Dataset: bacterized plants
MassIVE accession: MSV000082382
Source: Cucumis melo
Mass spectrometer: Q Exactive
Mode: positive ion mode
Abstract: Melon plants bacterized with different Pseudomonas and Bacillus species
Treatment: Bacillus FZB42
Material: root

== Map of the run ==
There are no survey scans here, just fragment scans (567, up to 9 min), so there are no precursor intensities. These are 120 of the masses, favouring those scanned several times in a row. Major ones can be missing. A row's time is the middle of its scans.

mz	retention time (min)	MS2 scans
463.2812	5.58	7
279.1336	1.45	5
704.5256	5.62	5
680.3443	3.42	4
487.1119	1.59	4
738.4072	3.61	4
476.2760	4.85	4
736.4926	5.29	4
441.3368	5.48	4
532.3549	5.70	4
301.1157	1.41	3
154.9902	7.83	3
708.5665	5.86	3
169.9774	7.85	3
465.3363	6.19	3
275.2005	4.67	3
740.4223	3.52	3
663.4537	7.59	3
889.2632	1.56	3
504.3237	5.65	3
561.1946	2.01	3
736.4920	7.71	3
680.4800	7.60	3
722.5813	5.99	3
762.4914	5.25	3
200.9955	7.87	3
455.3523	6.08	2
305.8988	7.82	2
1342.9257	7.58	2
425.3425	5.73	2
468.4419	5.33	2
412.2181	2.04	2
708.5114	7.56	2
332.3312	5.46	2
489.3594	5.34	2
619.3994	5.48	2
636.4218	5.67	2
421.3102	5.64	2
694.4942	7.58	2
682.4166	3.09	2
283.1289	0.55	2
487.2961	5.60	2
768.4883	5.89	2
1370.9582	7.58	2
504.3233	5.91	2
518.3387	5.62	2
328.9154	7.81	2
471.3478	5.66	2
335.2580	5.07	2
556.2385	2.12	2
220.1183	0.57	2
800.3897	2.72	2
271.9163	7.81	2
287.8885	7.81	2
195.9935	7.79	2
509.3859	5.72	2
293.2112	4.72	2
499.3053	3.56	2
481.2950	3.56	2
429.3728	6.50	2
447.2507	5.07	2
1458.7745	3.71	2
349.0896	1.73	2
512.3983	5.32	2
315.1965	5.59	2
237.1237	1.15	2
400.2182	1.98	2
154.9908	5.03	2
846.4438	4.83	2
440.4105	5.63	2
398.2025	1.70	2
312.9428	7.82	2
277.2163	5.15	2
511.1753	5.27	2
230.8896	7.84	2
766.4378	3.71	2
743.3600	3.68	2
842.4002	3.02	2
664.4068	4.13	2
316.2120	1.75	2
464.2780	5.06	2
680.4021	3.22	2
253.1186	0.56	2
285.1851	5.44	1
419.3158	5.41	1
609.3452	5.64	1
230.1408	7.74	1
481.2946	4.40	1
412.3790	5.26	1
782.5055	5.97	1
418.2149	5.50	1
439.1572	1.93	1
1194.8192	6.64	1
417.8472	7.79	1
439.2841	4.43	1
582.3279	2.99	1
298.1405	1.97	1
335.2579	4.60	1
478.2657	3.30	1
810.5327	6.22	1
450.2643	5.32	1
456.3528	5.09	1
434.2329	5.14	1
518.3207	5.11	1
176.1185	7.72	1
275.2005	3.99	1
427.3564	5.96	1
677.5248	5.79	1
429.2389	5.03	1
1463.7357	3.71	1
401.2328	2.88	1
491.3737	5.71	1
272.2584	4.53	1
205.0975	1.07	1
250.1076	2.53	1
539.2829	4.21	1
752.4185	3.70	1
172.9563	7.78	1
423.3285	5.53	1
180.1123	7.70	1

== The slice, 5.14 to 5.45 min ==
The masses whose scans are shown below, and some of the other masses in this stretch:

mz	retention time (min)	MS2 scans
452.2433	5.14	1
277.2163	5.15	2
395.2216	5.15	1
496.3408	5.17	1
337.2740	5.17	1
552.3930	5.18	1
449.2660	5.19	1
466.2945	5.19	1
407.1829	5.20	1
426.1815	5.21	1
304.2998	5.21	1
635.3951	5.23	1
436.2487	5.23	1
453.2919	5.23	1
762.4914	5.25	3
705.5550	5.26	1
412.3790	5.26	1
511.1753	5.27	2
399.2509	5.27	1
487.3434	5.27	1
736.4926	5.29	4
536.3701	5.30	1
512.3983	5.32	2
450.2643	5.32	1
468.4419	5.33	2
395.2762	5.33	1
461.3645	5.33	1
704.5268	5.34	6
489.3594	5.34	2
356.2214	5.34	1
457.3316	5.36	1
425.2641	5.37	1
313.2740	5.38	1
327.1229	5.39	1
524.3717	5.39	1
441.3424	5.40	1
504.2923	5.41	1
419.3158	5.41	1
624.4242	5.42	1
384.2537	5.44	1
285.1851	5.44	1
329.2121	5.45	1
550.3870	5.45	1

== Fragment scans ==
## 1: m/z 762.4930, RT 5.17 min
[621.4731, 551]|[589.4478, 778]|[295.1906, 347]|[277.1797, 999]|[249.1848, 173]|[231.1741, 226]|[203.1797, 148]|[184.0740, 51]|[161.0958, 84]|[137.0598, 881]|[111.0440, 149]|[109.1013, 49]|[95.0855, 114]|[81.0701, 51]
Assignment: Precursor loses C2H8NO4P to 621.4731. Fragments with one fitting formula: 95.0855 C7H11+, 81.0701 C6H9+.

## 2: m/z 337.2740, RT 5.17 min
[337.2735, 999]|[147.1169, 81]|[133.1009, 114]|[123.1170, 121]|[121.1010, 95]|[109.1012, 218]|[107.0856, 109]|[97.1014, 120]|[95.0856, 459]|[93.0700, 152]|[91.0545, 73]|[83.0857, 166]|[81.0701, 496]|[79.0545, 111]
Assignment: A weak lead: MG 18:2, C21H38O4, [M+H-H2O]+. (p = 0.58).
Annotated peaks: m/z 337.2735 C21H37O3+ (precursor); m/z 147.1169 C11H15+ (loss of C10H22O3); m/z 133.1009 C10H13+; m/z 123.1170 C9H15+; m/z 121.1010 C9H13+; m/z 109.1012 C8H13+; m/z 107.0856 C8H11+; m/z 97.1014 C7H13+; m/z 95.0856 C7H11+; m/z 93.0700 C7H9+; m/z 91.0545 C7H7+; m/z 83.0857 C6H11+; m/z 81.0701 C6H9+; m/z 79.0545 C6H7+

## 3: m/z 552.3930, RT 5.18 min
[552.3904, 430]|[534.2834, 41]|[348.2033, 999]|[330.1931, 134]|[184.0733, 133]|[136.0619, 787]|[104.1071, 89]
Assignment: Fragments with one fitting formula: 136.0619 C5H6N5+, 104.1071 C5H14NO+. Often a marker: 136.0619 (protonated adenine); isomers are possible.

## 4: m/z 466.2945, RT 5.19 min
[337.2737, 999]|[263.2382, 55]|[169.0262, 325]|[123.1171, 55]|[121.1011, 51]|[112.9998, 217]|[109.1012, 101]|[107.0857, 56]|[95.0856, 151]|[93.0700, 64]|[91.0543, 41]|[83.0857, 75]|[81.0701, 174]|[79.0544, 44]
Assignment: [M+NH4]+ of C22H41O7P; a weak lead is CCCCCC=CCC=CCCCCCCCC(=O)OCC(O)COP(=O)(O)OC or something close to it. (p = 0.52).
Annotated peaks: m/z 337.2737 C21H37O3+; m/z 263.2382 C18H31O+; m/z 169.0262 C4H10O5P+; m/z 123.1171 C9H15+; m/z 121.1011 C9H13+; m/z 112.9998 CH6O4P+; m/z 109.1012 C8H13+; m/z 107.0857 C8H11+; m/z 95.0856 C7H11+; m/z 93.0700 C7H9+; m/z 91.0543 C7H7+; m/z 83.0857 C6H11+; m/z 81.0701 C6H9+; m/z 79.0544 C6H7+

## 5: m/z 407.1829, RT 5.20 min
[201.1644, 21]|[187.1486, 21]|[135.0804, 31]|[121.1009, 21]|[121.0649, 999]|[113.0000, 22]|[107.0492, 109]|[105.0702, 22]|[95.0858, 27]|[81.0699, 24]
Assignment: Candidate ion formulas, none certain: C20H27N2O7+, score 0.44; C18H32O8P+, score 0.32. Fragments with one fitting formula: 121.0649 C8H9O+, 107.0492 C7H7O+.

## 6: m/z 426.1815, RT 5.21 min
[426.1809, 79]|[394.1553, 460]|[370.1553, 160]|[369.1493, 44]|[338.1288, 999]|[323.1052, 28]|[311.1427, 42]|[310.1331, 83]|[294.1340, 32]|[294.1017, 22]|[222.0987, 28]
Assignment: Best ion formula, uncertain: C26H24N3O3+. (p = 0.70).
Annotated peaks: m/z 426.1809 C26H24N3O3+ (precursor); m/z 394.1553 C25H20N3O2+ (loss of CH4O); m/z 370.1553 C23H20N3O2+ (loss of C3H4O); m/z 369.1493 C25H21O3+ (loss of CH3N3); m/z 338.1288 C22H16N3O+ (loss of C4H8O2); m/z 311.1427 C23H19O+ (loss of C3H5N3O2); m/z 310.1331 C21H16N3+ (loss of C5H8O3)

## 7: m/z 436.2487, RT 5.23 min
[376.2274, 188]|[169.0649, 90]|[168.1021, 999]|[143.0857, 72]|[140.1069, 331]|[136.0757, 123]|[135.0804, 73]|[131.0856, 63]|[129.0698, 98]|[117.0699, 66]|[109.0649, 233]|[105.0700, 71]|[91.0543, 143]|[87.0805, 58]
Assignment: Best ion formula, uncertain: C27H34NO4+. (p = 0.69).
Annotated peaks: m/z 376.2274 C25H30NO2+ (loss of C2H4O2); m/z 169.0649 C12H9O+; m/z 168.1021 C9H14NO2+; m/z 143.0857 C11H11+; m/z 140.1069 C8H14NO+; m/z 136.0757 C8H10NO+; m/z 135.0804 C9H11O+; m/z 131.0856 C10H11+; m/z 129.0698 C10H9+; m/z 117.0699 C9H9+; m/z 109.0649 C7H9O+; m/z 105.0700 C8H9+; m/z 91.0543 C7H7+; m/z 87.0805 C5H11O+

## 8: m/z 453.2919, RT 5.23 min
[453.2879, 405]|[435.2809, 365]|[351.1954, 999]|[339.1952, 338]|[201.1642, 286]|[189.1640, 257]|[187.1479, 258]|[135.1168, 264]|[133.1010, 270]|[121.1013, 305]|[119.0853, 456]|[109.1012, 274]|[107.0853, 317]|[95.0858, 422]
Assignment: Precursor loses H2O to 435.2809. Fragments with one fitting formula: 135.1168 C10H15+, 133.1010 C10H13+, 121.1013 C9H13+, 119.0853 C9H11+, 109.1012 C8H13+, 107.0853 C8H11+, 95.0858 C7H11+.

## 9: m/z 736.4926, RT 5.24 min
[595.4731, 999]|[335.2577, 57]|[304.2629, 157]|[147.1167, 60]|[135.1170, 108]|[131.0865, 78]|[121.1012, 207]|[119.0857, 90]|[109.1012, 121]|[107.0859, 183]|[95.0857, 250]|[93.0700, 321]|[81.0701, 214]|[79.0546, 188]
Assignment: Level 3: PE 36:6 | C41H70NO8P | [M+H]+.
Annotated peaks: m/z 595.4731 C39H63O4+ (loss of C2H8NO4P); m/z 335.2577 C21H35O3+; m/z 304.2629 C20H34NO+; m/z 147.1167 C11H15+; m/z 135.1170 C10H15+; m/z 131.0865 C10H11+; m/z 121.1012 C9H13+; m/z 119.0857 C9H11+; m/z 109.1012 C8H13+; m/z 107.0859 C8H11+; m/z 95.0857 C7H11+; m/z 93.0700 C7H9+; m/z 81.0701 C6H9+; m/z 79.0546 C6H7+

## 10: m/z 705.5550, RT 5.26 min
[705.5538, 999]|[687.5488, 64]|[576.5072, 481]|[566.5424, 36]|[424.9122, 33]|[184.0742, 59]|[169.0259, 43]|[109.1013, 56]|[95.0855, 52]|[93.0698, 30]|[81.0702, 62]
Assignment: Candidate ion formulas, none certain: C38H78N2O7P+, score 0.68. The first would be C38H77N2O7P as [M+H]+. Under C38H78N2O7P+: assigned product ions: 184.0742 C5H15NO4P+, 169.0259 C4H10O5P+, 109.1013 C8H13+, 95.0855 C7H11+, 93.0698 C7H9+, 81.0702 C6H9+.

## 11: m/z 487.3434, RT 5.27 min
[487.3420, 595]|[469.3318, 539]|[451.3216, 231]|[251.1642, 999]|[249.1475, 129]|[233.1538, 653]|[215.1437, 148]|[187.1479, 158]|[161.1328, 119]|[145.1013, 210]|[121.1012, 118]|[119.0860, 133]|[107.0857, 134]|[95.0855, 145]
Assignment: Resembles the [M+H]+ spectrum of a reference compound (CC(=CCCC(CO)C1CCC2(C)C3=C(CCC12C)C1(C)CCC(=O)C(C)(C)C1CC3)C(=O)O, m/z 471.3469); the precursor differs by +O. 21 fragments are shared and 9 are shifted. That gives C30H46O5 ([M+H]+). The formula is firmer than the structure.
Annotated peaks: m/z 487.3420 C30H47O5+ (precursor); m/z 469.3318 C30H45O4+ (loss of H2O); m/z 451.3216 C30H43O3+ (loss of 2 H2O); m/z 251.1642 C15H23O3+; m/z 233.1538 C15H21O2+; m/z 215.1437 C15H19O+; m/z 187.1479 C14H19+; m/z 161.1328 C12H17+; m/z 145.1013 C11H13+; m/z 121.1012 C9H13+; m/z 119.0860 C9H11+; m/z 107.0857 C8H11+; m/z 95.0855 C7H11+

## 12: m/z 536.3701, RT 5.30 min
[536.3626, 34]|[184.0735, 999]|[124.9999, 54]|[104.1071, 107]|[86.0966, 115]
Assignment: Fragments are those of a lysophosphatidylcholine. Mass fits LPC 19:1, C27H54NO7P, as [M+H]+. The chain is known only by its carbons and double bonds.
Annotated peaks: m/z 184.0735 C5H15NO4P+; m/z 124.9999 C2H6O4P+; m/z 104.1071 C5H14NO+; m/z 86.0966 C5H12N+

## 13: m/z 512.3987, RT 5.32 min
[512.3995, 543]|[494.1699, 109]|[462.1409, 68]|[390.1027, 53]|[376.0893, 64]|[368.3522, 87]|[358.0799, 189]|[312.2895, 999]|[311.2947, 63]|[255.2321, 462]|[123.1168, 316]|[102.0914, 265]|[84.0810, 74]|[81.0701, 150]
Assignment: Fragments with one fitting formula: 123.1168 C9H15+, 102.0914 C5H12NO+, 84.0810 C5H10N+, 81.0701 C6H9+.

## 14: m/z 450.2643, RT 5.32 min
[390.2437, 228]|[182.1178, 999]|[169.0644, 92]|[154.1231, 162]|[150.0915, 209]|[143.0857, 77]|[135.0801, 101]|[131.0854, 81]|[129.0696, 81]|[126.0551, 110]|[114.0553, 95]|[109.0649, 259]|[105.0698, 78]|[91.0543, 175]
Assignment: Best ion formula, uncertain: C28H36NO4+. (p = 0.68).
Annotated peaks: m/z 390.2437 C26H32NO2+ (loss of C2H4O2); m/z 182.1178 C10H16NO2+; m/z 169.0644 C12H9O+; m/z 154.1231 C9H16NO+; m/z 150.0915 C9H12NO+; m/z 143.0857 C11H11+; m/z 135.0801 C9H11O+; m/z 131.0854 C10H11+; m/z 129.0696 C10H9+; m/z 126.0551 C6H8NO2+; m/z 114.0553 C5H8NO2+; m/z 109.0649 C7H9O+; m/z 105.0698 C8H9+; m/z 91.0543 C7H7+

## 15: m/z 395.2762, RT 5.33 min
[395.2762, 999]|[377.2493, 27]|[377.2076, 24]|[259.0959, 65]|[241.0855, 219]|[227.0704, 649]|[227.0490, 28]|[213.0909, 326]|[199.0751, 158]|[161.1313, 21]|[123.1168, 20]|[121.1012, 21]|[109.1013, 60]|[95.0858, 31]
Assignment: Best ion formula, uncertain: C21H40NaO5+. Another ion of the same compound would help confirm this.

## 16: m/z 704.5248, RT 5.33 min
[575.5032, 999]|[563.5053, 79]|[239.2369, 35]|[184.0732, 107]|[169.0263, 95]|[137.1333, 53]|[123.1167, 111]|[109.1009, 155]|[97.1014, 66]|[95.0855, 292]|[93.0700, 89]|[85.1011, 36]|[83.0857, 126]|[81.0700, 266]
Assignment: Ion formula C38H75NO8P+; adduct and structure open. (p = 1.00). Class: Glycerophospholipids.
Annotated peaks: m/z 575.5032 C37H67O4+; m/z 563.5053 C36H67O4+ (loss of C2H8NO4P); m/z 184.0732 C5H15NO4P+; m/z 169.0263 C4H10O5P+; m/z 137.1333 C10H17+; m/z 123.1167 C9H15+; m/z 109.1009 C8H13+; m/z 97.1014 C7H13+; m/z 95.0855 C7H11+; m/z 93.0700 C7H9+; m/z 83.0857 C6H11+; m/z 81.0700 C6H9+

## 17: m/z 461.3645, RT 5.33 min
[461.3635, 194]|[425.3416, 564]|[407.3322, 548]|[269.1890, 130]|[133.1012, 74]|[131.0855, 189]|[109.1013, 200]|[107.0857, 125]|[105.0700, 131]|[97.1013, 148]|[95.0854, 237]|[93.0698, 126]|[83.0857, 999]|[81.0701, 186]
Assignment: C29H49O4+; most likely C29H48O4 as [M+H]+. No structure assigned. (p = 0.84). Class: Steroids and steroid derivatives.
Annotated peaks: m/z 461.3635 C29H49O4+ (precursor); m/z 425.3416 C29H45O2+ (loss of 2 H2O); m/z 407.3322 C29H43O+ (loss of 3 H2O); m/z 133.1012 C10H13+; m/z 131.0855 C10H11+; m/z 109.1013 C8H13+; m/z 107.0857 C8H11+; m/z 105.0700 C8H9+; m/z 97.1013 C7H13+; m/z 95.0854 C7H11+; m/z 93.0698 C7H9+; m/z 83.0857 C6H11+; m/z 81.0701 C6H9+

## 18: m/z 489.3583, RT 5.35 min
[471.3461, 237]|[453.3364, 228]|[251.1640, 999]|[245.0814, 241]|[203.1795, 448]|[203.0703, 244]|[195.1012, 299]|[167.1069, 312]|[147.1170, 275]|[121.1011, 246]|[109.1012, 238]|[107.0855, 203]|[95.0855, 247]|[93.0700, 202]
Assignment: Ion formula C30H49O5+; adduct and structure open. (p = 1.00).
Annotated peaks: m/z 471.3461 C30H47O4+ (loss of H2O); m/z 453.3364 C30H45O3+ (loss of 2 H2O); m/z 251.1640 C15H23O3+; m/z 245.0814 C14H13O4+; m/z 203.1795 C15H23+; m/z 203.0703 C12H11O3+; m/z 195.1012 C11H15O3+; m/z 167.1069 C10H15O2+; m/z 147.1170 C11H15+; m/z 121.1011 C9H13+; m/z 109.1012 C8H13+; m/z 107.0855 C8H11+; m/z 95.0855 C7H11+; m/z 93.0700 C7H9+

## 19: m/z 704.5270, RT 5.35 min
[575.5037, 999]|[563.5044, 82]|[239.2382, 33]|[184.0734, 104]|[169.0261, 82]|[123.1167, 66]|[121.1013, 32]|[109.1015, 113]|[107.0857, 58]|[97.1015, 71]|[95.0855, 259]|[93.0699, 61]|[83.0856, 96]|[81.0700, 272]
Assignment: Ion formula C38H75NO8P+; adduct and structure open. (p = 1.00).
Annotated peaks: m/z 575.5037 C37H67O4+; m/z 563.5044 C36H67O4+ (loss of C2H8NO4P); m/z 184.0734 C5H15NO4P+; m/z 169.0261 C4H10O5P+; m/z 123.1167 C9H15+; m/z 109.1015 C8H13+; m/z 107.0857 C8H11+; m/z 97.1015 C7H13+; m/z 95.0855 C7H11+; m/z 93.0699 C7H9+; m/z 83.0856 C6H11+; m/z 81.0700 C6H9+

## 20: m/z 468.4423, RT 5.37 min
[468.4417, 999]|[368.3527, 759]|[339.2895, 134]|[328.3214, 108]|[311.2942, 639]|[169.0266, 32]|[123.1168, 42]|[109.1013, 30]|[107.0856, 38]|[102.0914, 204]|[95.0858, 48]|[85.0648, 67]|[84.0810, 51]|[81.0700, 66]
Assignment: [M+H]+ of C29H57NO3; a weak lead is CCCCCCCCCCCCCCCCCC(=O)OCCN1C(C)(C)CC(O)CC1(C)C or something close to it. (p = 0.54).
Annotated peaks: m/z 468.4417 C29H58NO3+ (precursor); m/z 368.3527 C23H46NO2+ (loss of C6H12O); m/z 339.2895 C21H39O3+ (loss of C8H19N); m/z 328.3214 C20H42NO2+ (loss of C9H16O); m/z 311.2942 C20H39O2+ (loss of C9H19NO); m/z 123.1168 C9H15+; m/z 107.0856 C8H11+; m/z 102.0914 C5H12NO+; m/z 95.0858 C7H11+; m/z 85.0648 C5H9O+; m/z 84.0810 C5H10N+; m/z 81.0700 C6H9+

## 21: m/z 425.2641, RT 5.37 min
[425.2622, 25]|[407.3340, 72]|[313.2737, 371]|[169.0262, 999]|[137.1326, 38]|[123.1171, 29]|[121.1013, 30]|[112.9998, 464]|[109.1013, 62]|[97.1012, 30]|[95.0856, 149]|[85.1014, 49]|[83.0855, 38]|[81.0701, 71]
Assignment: [M+H]+ of C20H41O7P; a weak lead is CCCCCCCCCCCCCCCC(=O)OCC(O)COP(=O)(O)OC or something close to it. (p = 0.61).
Annotated peaks: m/z 425.2622 C20H42O7P+ (precursor); m/z 313.2737 C19H37O3+ (loss of CH5O4P); m/z 169.0262 C4H10O5P+; m/z 112.9998 CH6O4P+; m/z 109.1013 C8H13+; m/z 95.0856 C7H11+; m/z 85.1014 C6H13+; m/z 81.0701 C6H9+

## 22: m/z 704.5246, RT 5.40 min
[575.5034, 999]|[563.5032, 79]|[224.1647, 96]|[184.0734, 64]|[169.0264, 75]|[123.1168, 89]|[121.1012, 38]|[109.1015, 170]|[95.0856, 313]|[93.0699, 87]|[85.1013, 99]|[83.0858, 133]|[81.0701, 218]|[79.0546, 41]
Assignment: Ion formula C38H75NO8P+; adduct and structure open. (p = 1.00). Class: Glycerophospholipids.
Annotated peaks: m/z 575.5034 C37H67O4+; m/z 563.5032 C36H67O4+ (loss of C2H8NO4P); m/z 224.1647 C13H22NO2+; m/z 184.0734 C5H15NO4P+; m/z 169.0264 C4H10O5P+; m/z 123.1168 C9H15+; m/z 109.1015 C8H13+; m/z 95.0856 C7H11+; m/z 93.0699 C7H9+; m/z 85.1013 C6H13+; m/z 83.0858 C6H11+; m/z 81.0701 C6H9+; m/z 79.0546 C6H7+

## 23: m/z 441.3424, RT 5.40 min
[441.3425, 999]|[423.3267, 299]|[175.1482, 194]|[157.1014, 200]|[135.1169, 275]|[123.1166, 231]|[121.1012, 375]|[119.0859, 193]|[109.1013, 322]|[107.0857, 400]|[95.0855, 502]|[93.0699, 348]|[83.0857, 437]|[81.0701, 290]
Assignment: Fragments with one fitting formula: 157.1014 C12H13+, 135.1169 C10H15+, 123.1166 C9H15+, 121.1012 C9H13+, 119.0859 C9H11+, 109.1013 C8H13+, 107.0857 C8H11+, 95.0855 C7H11+, 93.0699 C7H9+, 83.0857 C6H11+, 81.0701 C6H9+.

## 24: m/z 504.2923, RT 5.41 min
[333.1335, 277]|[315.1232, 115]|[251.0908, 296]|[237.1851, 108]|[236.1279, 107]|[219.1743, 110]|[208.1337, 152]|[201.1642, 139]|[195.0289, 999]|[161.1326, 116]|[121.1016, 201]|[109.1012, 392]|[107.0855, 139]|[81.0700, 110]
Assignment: C28H42NO7+; most likely C28H38O7 as [M+NH4]+. No structure assigned. (p = 0.93).
Annotated peaks: m/z 333.1335 C18H21O6+ (loss of C10H21NO); m/z 315.1232 C18H19O5+ (loss of C10H23NO2); m/z 251.0908 C13H15O5+; m/z 237.1851 C15H25O2+; m/z 236.1279 C13H18NO3+; m/z 219.1743 C15H23O+; m/z 208.1337 C12H18NO2+; m/z 201.1642 C15H21+; m/z 195.0289 C9H7O5+; m/z 161.1326 C12H17+; m/z 121.1016 C9H13+; m/z 109.1012 C8H13+; m/z 107.0855 C8H11+; m/z 81.0700 C6H9+
Chance of each structure for C28H38O7 [M+NH4]+: 19% Macrocarpal N, CC(=O)CCC1C(C2C(=O)CCC2(C)C(CC(C)C)c2c(O)c(C=O)c(O)c(C=O)c2O)C1(C)C; 81% not listed

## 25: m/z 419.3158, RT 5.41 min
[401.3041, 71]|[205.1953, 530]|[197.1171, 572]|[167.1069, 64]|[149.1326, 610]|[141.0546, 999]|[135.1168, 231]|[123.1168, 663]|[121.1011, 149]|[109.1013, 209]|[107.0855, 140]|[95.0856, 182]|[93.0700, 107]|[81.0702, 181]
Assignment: Ion formula C26H43O4+; adduct and structure open. (p = 0.99).
Annotated peaks: m/z 401.3041 C26H41O3+ (loss of H2O); m/z 205.1953 C15H25+; m/z 197.1171 C11H17O3+; m/z 167.1069 C10H15O2+; m/z 149.1326 C11H17+; m/z 141.0546 C7H9O3+; m/z 135.1168 C10H15+; m/z 123.1168 C9H15+; m/z 121.1011 C9H13+; m/z 109.1013 C8H13+; m/z 107.0855 C8H11+; m/z 95.0856 C7H11+; m/z 93.0700 C7H9+; m/z 81.0702 C6H9+

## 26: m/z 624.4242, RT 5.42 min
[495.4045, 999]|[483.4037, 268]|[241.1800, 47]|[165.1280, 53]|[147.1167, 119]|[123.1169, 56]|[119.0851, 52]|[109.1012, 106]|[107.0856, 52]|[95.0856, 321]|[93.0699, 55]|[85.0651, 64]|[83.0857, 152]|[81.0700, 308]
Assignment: Best ion formula, uncertain: C31H63NO9P+. (p = 0.54).
Annotated peaks: m/z 495.4045 C30H55O5+; m/z 483.4037 C29H55O5+ (loss of C2H8NO4P); m/z 241.1800 C14H25O3+; m/z 165.1280 C11H17O+; m/z 147.1167 C11H15+; m/z 123.1169 C9H15+; m/z 119.0851 C9H11+; m/z 109.1012 C8H13+; m/z 107.0856 C8H11+; m/z 95.0856 C7H11+; m/z 93.0699 C7H9+; m/z 85.0651 C5H9O+; m/z 83.0857 C6H11+; m/z 81.0700 C6H9+

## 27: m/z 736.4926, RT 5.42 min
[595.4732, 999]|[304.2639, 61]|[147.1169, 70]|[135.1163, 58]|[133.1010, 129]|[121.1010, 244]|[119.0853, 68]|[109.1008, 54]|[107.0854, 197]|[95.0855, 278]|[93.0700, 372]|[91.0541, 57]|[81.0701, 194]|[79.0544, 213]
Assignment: Lipid: PE 36:6 (C41H70NO8P, [M+H]+).
Annotated peaks: m/z 595.4732 C39H63O4+ (loss of C2H8NO4P); m/z 304.2639 C20H34NO+; m/z 147.1169 C11H15+; m/z 135.1163 C10H15+; m/z 133.1010 C10H13+; m/z 121.1010 C9H13+; m/z 119.0853 C9H11+; m/z 109.1008 C8H13+; m/z 107.0854 C8H11+; m/z 95.0855 C7H11+; m/z 93.0700 C7H9+; m/z 91.0541 C7H7+; m/z 81.0701 C6H9+; m/z 79.0544 C6H7+

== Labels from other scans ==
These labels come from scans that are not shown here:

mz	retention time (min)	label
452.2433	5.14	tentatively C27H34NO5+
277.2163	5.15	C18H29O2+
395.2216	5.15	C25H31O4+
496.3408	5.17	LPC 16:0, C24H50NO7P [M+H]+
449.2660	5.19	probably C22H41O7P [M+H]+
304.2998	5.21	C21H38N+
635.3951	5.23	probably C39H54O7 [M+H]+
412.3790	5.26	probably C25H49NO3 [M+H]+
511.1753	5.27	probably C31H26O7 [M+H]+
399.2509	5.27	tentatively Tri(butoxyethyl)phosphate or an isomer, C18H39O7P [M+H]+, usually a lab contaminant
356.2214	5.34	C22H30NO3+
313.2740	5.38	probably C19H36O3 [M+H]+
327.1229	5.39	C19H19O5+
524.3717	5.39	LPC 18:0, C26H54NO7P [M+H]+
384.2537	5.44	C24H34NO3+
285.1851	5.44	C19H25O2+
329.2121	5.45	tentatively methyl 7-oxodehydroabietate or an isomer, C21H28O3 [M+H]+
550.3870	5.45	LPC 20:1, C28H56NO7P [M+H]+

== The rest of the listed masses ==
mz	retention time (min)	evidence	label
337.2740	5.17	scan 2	tentatively MG 18:2, C21H38O4 [M+H-H2O]+
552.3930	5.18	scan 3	unassigned
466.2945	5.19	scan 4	tentatively CCCCCC=CCC=CCCCCCCCC(=O)OCC(O)COP(=O)(O)OC or an isomer, C22H41O7P [M+NH4]+
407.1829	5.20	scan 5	unassigned
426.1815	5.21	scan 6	tentatively C26H24N3O3+
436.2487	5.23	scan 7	tentatively C27H34NO4+
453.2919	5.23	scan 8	unassigned
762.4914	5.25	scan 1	unassigned
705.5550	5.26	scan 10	unassigned
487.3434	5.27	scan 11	probably C30H46O5 [M+H]+
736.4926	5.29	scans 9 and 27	PE 36:6, C41H70NO8P [M+H]+
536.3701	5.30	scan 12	LPC 19:1, C27H54NO7P [M+H]+
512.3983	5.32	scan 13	unassigned
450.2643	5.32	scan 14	tentatively C28H36NO4+
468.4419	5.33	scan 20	tentatively CCCCCCCCCCCCCCCCCC(=O)OCCN1C(C)(C)CC(O)CC1(C)C or an isomer, C29H57NO3 [M+H]+, usually a lab contaminant
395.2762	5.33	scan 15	tentatively C21H40NaO5+
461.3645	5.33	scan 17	probably C29H48O4 [M+H]+
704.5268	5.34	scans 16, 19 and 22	C38H75NO8P+
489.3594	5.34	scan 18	C30H49O5+
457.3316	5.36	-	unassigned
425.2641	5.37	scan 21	tentatively CCCCCCCCCCCCCCCC(=O)OCC(O)COP(=O)(O)OC or an isomer, C20H41O7P [M+H]+
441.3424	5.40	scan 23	unassigned
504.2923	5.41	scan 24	probably C28H38O7 [M+NH4]+
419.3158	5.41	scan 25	C26H43O4+
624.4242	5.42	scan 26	tentatively C31H63NO9P+